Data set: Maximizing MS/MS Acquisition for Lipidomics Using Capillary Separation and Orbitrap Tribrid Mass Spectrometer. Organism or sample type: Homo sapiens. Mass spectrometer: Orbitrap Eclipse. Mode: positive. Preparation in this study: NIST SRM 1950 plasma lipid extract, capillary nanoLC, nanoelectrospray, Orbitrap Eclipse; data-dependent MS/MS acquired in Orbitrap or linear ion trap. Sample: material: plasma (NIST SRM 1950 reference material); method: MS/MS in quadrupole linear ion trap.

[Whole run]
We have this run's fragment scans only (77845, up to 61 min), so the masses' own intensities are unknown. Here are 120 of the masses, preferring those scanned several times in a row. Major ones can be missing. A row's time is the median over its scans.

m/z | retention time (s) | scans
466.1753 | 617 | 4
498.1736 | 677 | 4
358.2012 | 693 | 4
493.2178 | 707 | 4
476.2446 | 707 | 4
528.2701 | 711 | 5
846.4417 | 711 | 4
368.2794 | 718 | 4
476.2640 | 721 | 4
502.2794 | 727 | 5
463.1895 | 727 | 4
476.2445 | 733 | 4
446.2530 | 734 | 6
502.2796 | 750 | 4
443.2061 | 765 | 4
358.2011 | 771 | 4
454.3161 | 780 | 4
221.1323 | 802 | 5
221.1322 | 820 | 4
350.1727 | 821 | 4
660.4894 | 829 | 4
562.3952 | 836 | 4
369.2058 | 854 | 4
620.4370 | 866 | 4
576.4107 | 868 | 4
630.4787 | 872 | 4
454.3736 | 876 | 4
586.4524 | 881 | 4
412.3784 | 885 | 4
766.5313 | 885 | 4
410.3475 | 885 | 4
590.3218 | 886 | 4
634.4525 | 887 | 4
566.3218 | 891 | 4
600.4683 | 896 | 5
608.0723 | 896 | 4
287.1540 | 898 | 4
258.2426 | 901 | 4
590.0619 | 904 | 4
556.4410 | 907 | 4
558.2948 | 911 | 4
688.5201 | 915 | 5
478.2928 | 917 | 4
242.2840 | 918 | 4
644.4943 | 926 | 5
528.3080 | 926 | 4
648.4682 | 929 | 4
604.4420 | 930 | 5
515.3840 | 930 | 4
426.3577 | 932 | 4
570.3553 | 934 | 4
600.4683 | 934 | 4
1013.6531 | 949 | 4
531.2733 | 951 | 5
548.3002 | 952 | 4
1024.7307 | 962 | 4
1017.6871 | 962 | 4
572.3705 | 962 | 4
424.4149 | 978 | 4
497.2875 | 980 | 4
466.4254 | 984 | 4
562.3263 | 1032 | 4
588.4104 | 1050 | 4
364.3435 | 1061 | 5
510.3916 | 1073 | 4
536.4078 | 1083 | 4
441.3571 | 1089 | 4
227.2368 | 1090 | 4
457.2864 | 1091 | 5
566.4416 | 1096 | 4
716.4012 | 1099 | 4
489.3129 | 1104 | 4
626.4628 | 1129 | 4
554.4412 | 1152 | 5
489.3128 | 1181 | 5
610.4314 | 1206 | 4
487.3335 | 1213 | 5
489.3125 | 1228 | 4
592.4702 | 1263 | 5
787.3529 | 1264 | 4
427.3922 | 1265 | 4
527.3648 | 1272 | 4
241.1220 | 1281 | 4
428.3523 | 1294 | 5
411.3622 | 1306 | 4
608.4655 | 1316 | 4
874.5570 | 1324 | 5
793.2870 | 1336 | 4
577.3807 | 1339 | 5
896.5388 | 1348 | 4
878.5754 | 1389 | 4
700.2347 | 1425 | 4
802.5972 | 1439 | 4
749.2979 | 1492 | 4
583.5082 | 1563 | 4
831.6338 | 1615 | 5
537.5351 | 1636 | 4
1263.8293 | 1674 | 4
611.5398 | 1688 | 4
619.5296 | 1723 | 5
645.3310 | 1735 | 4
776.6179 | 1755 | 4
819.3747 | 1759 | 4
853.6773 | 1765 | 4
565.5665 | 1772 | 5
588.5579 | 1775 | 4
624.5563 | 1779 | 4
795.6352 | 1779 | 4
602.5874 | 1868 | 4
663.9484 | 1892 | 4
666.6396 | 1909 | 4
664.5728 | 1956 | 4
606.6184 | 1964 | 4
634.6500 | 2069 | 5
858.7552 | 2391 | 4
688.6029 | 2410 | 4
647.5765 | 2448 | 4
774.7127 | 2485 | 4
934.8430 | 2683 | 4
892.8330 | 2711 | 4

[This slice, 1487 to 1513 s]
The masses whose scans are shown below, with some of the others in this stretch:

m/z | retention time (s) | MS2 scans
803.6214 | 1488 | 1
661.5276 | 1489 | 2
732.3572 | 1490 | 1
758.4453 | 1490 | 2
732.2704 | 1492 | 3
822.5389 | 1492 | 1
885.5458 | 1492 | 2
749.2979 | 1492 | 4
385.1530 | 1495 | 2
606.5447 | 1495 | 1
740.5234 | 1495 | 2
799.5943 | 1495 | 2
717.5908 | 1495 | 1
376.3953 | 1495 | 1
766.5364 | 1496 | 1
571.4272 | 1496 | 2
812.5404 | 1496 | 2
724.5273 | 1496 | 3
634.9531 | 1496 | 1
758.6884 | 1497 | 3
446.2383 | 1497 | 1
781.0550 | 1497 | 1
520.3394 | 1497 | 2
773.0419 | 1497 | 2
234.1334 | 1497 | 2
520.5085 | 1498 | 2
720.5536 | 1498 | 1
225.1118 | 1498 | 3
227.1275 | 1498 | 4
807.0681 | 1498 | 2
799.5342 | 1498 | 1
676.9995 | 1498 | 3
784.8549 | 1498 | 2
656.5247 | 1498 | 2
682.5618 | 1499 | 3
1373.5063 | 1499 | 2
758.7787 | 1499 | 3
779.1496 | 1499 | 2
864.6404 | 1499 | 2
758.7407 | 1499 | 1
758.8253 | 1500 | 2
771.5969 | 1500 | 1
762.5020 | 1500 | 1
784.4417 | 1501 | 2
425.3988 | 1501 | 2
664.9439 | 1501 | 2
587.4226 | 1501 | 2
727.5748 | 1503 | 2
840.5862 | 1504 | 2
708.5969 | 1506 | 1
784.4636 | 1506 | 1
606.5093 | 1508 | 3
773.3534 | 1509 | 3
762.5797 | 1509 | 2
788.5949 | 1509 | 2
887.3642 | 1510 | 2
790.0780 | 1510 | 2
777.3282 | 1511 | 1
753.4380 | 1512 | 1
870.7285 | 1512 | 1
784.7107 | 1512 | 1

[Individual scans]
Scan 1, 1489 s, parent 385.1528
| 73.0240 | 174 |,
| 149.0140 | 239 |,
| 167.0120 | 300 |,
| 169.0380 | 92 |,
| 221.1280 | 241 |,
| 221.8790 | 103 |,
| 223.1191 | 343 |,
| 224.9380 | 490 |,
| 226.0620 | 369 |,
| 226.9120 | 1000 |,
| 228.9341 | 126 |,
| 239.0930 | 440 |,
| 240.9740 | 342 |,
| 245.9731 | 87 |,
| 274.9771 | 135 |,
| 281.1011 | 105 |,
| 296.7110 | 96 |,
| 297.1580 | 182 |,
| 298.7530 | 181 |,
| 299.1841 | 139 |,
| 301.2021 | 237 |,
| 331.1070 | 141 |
Losses from the precursor: C6H10O4 to 239.0930.

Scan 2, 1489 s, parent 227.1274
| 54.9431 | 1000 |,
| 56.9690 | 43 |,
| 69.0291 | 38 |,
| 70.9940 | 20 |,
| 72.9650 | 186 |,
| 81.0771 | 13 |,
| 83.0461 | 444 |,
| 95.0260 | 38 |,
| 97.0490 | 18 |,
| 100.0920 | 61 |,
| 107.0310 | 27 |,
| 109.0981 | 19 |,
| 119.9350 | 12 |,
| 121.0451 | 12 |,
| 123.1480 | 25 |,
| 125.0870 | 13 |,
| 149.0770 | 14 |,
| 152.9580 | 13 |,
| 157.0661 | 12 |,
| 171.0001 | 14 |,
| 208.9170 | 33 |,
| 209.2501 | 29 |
Tentative composition C12H19O4+. A better scan would help confirm this. Some main peaks are unassigned, so the spectrum may be mixed.

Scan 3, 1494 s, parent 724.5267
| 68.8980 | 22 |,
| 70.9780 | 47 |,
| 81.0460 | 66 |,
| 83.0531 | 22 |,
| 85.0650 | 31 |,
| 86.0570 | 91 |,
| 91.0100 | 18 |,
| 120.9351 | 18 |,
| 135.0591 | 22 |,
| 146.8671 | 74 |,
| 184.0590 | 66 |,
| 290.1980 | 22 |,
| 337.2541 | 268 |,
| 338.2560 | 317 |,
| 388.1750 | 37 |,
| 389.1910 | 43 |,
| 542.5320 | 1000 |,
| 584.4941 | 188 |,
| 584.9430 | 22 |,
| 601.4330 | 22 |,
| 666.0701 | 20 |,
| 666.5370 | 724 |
Tentative composition C41H75NO7P+. A better scan would help confirm this.

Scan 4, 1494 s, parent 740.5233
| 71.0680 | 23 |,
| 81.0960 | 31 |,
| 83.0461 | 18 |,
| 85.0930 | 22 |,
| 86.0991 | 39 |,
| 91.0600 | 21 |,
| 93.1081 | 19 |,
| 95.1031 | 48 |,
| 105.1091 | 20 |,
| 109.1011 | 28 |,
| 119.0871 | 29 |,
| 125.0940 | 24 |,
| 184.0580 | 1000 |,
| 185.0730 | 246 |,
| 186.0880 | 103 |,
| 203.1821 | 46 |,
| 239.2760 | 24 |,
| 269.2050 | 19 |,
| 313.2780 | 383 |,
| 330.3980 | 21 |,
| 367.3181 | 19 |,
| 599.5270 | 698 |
Composition C41H75NO8P+; not identified further.

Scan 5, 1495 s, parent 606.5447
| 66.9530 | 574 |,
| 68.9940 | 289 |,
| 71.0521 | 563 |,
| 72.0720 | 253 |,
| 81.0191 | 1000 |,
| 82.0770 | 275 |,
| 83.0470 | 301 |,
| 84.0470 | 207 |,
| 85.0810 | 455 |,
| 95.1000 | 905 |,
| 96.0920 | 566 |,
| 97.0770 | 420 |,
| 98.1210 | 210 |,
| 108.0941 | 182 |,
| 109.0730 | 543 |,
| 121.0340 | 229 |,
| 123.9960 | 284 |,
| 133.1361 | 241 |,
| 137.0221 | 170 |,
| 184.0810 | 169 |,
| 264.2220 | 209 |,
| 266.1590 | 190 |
Unassigned.

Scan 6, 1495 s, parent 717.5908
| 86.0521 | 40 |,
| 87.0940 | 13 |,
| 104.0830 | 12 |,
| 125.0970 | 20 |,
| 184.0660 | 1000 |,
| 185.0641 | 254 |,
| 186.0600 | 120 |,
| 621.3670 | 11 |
Tentative composition C40H82N2O6P+. A better scan would help confirm this.

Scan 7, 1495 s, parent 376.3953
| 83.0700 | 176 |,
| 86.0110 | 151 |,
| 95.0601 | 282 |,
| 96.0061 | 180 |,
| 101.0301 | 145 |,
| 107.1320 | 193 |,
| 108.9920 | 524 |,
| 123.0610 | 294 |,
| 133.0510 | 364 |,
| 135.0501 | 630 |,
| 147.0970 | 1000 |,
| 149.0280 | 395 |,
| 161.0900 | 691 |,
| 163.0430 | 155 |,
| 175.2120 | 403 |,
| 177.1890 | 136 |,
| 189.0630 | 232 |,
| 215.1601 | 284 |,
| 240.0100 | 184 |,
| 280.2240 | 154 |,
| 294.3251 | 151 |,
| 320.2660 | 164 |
Not annotated.

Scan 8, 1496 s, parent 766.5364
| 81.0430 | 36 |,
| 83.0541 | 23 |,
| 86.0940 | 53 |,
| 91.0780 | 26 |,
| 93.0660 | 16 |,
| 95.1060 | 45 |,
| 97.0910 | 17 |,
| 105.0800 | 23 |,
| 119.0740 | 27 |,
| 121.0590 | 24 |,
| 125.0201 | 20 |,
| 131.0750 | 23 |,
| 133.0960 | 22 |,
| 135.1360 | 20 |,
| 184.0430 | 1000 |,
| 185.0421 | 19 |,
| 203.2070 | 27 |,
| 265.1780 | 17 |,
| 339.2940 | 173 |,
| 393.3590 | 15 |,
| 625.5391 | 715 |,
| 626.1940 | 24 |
Tentative composition C41H78NNaO8P+.

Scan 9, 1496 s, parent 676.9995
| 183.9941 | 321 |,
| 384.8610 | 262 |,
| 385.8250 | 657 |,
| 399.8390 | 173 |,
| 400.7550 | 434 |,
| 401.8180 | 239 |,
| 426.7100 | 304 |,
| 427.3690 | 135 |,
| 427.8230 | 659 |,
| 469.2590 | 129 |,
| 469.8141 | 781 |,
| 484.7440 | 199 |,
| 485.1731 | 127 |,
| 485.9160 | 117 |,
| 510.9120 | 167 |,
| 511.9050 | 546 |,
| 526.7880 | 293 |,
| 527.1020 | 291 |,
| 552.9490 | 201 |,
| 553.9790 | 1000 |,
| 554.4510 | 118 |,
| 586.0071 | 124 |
Likely inorganic or metal-containing ion. Confidence 0.65.

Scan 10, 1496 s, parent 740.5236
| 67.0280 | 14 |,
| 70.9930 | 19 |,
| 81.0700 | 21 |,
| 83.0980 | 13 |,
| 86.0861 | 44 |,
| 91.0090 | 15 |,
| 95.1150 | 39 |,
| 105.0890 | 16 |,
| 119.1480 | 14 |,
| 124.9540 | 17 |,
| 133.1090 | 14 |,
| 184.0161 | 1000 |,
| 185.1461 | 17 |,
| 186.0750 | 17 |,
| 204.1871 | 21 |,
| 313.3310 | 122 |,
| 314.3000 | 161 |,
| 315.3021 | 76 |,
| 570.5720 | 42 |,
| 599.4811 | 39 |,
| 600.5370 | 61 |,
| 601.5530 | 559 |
Tentative composition C41H75NO8P+. Confidence 0.67.
Fragment ions: 601.5530 = C40H73O3+ (loss of CH2NO5P); 184.0161 = C7H7NO3P+

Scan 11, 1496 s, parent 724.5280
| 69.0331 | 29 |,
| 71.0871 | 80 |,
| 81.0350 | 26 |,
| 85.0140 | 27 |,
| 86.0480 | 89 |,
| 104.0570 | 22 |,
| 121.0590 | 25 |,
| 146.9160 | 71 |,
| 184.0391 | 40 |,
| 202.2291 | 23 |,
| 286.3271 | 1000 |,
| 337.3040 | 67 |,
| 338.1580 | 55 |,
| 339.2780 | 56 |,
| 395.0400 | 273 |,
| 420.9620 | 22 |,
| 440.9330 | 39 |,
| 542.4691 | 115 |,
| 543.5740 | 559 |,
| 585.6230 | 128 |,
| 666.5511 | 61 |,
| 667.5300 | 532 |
Tentative composition C41H75NO7P+.

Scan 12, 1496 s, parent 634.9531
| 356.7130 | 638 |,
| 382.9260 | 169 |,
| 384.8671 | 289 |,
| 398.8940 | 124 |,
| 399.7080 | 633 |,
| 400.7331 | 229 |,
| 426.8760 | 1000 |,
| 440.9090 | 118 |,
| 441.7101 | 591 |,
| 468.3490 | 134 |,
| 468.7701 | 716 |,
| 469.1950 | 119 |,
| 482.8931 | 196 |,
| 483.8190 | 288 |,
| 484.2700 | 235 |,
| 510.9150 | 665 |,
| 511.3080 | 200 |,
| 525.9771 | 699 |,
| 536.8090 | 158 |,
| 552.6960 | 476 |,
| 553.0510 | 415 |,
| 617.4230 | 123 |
Likely inorganic or metal-containing ion. Confidence 0.65.

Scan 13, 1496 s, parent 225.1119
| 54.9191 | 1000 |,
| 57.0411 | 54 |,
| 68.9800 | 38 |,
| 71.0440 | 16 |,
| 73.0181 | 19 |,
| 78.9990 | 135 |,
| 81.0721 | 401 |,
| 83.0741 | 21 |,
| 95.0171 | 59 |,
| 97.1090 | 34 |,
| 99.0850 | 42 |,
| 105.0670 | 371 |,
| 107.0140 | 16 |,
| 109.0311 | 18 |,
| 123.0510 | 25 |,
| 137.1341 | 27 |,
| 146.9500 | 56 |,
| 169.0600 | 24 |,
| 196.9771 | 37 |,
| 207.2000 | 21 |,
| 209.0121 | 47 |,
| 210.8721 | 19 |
Composition C12H17O4+; not identified further. A better scan would help confirm this.

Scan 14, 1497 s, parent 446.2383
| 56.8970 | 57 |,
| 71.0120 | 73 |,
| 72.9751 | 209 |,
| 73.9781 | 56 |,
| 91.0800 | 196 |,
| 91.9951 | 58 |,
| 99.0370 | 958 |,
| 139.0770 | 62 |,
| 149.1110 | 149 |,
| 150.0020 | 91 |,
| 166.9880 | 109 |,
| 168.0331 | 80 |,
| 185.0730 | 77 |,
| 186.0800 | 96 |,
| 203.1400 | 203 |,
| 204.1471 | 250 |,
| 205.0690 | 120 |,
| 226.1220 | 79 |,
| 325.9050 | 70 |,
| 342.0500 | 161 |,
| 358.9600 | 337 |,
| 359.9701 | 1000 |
Tentative composition C21H36NO9+. A better scan would help confirm this. Some main peaks are unassigned, so the spectrum may be mixed.

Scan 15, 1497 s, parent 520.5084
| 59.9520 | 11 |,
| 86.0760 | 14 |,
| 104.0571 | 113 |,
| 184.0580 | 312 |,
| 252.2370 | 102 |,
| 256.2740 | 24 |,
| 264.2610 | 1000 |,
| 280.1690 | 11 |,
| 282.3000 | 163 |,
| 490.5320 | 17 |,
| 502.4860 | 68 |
Composition C34H66NO2+; not identified further. A better scan would help confirm this. Some main peaks are unassigned, so the spectrum may be mixed.

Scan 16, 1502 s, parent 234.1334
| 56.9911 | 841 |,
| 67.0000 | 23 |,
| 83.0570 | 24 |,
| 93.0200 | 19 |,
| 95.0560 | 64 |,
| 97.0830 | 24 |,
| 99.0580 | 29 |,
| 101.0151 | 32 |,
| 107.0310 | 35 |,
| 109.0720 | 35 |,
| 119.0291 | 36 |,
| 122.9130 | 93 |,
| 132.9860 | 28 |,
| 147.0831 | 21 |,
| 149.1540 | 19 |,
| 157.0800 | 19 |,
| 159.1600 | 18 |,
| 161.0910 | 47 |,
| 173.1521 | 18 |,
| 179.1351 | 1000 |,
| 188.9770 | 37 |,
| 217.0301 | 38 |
Tentative composition C10H20NO5+. A better scan would help confirm this. Some main peaks are unassigned, so the spectrum may be mixed.

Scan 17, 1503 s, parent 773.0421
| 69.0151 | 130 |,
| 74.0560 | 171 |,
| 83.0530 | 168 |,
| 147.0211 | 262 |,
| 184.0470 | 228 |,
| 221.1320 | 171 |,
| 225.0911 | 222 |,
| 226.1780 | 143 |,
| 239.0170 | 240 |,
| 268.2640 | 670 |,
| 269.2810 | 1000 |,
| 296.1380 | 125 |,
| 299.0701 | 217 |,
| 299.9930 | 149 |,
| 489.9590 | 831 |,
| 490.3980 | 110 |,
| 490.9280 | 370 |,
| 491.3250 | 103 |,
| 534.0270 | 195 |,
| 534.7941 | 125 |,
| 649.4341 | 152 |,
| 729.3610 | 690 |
No annotation.

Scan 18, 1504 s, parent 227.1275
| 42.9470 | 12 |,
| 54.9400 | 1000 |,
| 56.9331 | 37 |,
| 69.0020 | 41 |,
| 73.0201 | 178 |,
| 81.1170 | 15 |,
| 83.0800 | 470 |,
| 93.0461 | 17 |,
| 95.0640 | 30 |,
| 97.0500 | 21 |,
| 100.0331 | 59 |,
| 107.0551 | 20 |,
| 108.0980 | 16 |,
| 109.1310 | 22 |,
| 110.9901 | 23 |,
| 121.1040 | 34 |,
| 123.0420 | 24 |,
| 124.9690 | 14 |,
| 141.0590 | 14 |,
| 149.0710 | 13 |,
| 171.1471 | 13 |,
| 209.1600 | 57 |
Composition C12H19O4+; not identified further. A better scan would help confirm this. Some main peaks are unassigned, so the spectrum may be mixed.

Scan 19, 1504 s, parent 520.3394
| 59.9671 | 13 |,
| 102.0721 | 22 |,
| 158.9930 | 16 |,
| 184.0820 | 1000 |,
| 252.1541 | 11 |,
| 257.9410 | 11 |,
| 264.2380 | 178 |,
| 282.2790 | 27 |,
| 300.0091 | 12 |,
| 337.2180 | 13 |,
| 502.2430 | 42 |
Tentative composition C26H51NO7P+. A better scan would help confirm this.

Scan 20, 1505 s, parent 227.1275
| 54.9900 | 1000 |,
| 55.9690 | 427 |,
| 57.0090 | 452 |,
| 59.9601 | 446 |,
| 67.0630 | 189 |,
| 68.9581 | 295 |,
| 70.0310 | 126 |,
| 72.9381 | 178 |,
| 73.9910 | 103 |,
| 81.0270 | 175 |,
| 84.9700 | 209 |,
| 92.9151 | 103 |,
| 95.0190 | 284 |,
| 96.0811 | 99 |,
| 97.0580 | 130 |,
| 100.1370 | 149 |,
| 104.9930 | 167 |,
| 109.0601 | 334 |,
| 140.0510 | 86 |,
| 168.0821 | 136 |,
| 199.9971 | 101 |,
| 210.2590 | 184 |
Composition C12H19O4+; not identified further. A better scan would help confirm this. Some main peaks are unassigned, so the spectrum may be mixed.

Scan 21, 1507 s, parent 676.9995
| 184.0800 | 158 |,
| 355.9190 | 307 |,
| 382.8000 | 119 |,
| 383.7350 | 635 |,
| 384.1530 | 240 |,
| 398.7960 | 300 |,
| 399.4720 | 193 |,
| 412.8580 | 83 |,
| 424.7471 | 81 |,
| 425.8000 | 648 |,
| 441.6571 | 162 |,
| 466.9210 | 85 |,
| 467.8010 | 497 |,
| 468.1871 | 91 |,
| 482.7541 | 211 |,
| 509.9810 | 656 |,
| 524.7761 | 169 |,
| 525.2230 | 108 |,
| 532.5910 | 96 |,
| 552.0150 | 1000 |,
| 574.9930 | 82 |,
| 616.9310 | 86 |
Likely inorganic or metal-containing ion. Confidence 0.65.

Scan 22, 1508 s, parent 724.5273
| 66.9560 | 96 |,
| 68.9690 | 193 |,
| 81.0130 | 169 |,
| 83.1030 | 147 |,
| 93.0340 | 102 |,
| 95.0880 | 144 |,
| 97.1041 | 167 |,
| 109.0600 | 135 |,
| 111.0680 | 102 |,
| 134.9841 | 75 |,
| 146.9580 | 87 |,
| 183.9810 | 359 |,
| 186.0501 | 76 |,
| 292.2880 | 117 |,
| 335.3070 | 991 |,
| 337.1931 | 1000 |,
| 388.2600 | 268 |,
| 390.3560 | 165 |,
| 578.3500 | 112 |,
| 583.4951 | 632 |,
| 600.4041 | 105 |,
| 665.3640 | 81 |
Tentative composition C41H75NO7P+. Confidence 0.66. Likely class: Glycerophospholipids.
Fragment ions: 583.4951 = C38H65NO3+•; 390.3560 = C22H48NO4+; 388.2600 = C20H39NO4P+; 337.1931 = C26H25+; 134.9841 = C3H4O4P+; 93.0340 = C6H5O+

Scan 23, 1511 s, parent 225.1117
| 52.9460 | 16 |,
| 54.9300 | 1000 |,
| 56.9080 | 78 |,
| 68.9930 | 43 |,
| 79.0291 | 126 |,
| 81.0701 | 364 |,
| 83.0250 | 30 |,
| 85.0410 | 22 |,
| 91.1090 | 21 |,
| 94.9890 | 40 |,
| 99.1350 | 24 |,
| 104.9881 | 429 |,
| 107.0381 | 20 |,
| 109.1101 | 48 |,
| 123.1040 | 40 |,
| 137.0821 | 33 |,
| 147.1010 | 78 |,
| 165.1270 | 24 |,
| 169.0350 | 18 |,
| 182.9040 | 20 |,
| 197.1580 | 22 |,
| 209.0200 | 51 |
Tentative composition C12H17O4+. A better scan would help confirm this.

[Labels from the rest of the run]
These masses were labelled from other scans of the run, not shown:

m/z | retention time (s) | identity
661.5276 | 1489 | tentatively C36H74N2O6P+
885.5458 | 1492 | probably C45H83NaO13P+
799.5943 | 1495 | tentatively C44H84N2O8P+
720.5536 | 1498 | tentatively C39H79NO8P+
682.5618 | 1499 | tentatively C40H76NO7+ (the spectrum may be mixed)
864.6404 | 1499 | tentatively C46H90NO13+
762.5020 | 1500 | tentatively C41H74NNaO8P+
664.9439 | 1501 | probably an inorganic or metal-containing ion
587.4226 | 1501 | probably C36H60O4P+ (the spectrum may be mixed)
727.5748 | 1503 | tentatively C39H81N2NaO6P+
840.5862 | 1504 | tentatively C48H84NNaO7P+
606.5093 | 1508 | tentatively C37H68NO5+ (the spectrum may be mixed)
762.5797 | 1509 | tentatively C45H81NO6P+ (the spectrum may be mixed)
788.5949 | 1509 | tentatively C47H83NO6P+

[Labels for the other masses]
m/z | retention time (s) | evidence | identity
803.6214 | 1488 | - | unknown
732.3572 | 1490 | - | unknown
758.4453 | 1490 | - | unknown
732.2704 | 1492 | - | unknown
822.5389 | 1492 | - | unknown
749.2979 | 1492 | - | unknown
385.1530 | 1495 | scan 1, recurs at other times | unknown (perhaps background, or a peak's tail)
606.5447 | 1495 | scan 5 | unknown
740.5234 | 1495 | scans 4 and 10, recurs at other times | probably C41H75NO8P+ (perhaps background, or a peak's tail)
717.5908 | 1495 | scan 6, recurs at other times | tentatively C40H82N2O6P+ (perhaps background, or a peak's tail)
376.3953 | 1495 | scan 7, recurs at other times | unknown (perhaps background, or a peak's tail)
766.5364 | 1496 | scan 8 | tentatively C41H78NNaO8P+
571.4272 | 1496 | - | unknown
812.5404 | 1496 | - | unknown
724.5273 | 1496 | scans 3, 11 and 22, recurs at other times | tentatively C41H75NO7P+ (perhaps background, or a peak's tail)
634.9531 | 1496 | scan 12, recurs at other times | probably an inorganic or metal-containing ion (perhaps background, or a peak's tail)
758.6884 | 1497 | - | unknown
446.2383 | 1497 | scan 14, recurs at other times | tentatively C21H36NO9+ (the spectrum may be mixed) (perhaps background, or a peak's tail)
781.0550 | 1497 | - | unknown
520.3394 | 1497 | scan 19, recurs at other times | tentatively C26H51NO7P+ (perhaps background, or a peak's tail)
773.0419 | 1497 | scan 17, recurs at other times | unknown (perhaps background, or a peak's tail)
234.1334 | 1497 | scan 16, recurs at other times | tentatively C10H20NO5+ (the spectrum may be mixed) (perhaps background, or a peak's tail)
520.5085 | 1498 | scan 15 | probably C34H66NO2+ (the spectrum may be mixed)
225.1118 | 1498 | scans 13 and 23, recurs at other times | probably C12H17O4+ (perhaps background, or a peak's tail)
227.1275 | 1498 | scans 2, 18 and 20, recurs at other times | tentatively C12H19O4+ (the spectrum may be mixed) (perhaps background, or a peak's tail)
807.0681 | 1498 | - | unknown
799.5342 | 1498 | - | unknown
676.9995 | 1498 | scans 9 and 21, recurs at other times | probably an inorganic or metal-containing ion (perhaps background, or a peak's tail)
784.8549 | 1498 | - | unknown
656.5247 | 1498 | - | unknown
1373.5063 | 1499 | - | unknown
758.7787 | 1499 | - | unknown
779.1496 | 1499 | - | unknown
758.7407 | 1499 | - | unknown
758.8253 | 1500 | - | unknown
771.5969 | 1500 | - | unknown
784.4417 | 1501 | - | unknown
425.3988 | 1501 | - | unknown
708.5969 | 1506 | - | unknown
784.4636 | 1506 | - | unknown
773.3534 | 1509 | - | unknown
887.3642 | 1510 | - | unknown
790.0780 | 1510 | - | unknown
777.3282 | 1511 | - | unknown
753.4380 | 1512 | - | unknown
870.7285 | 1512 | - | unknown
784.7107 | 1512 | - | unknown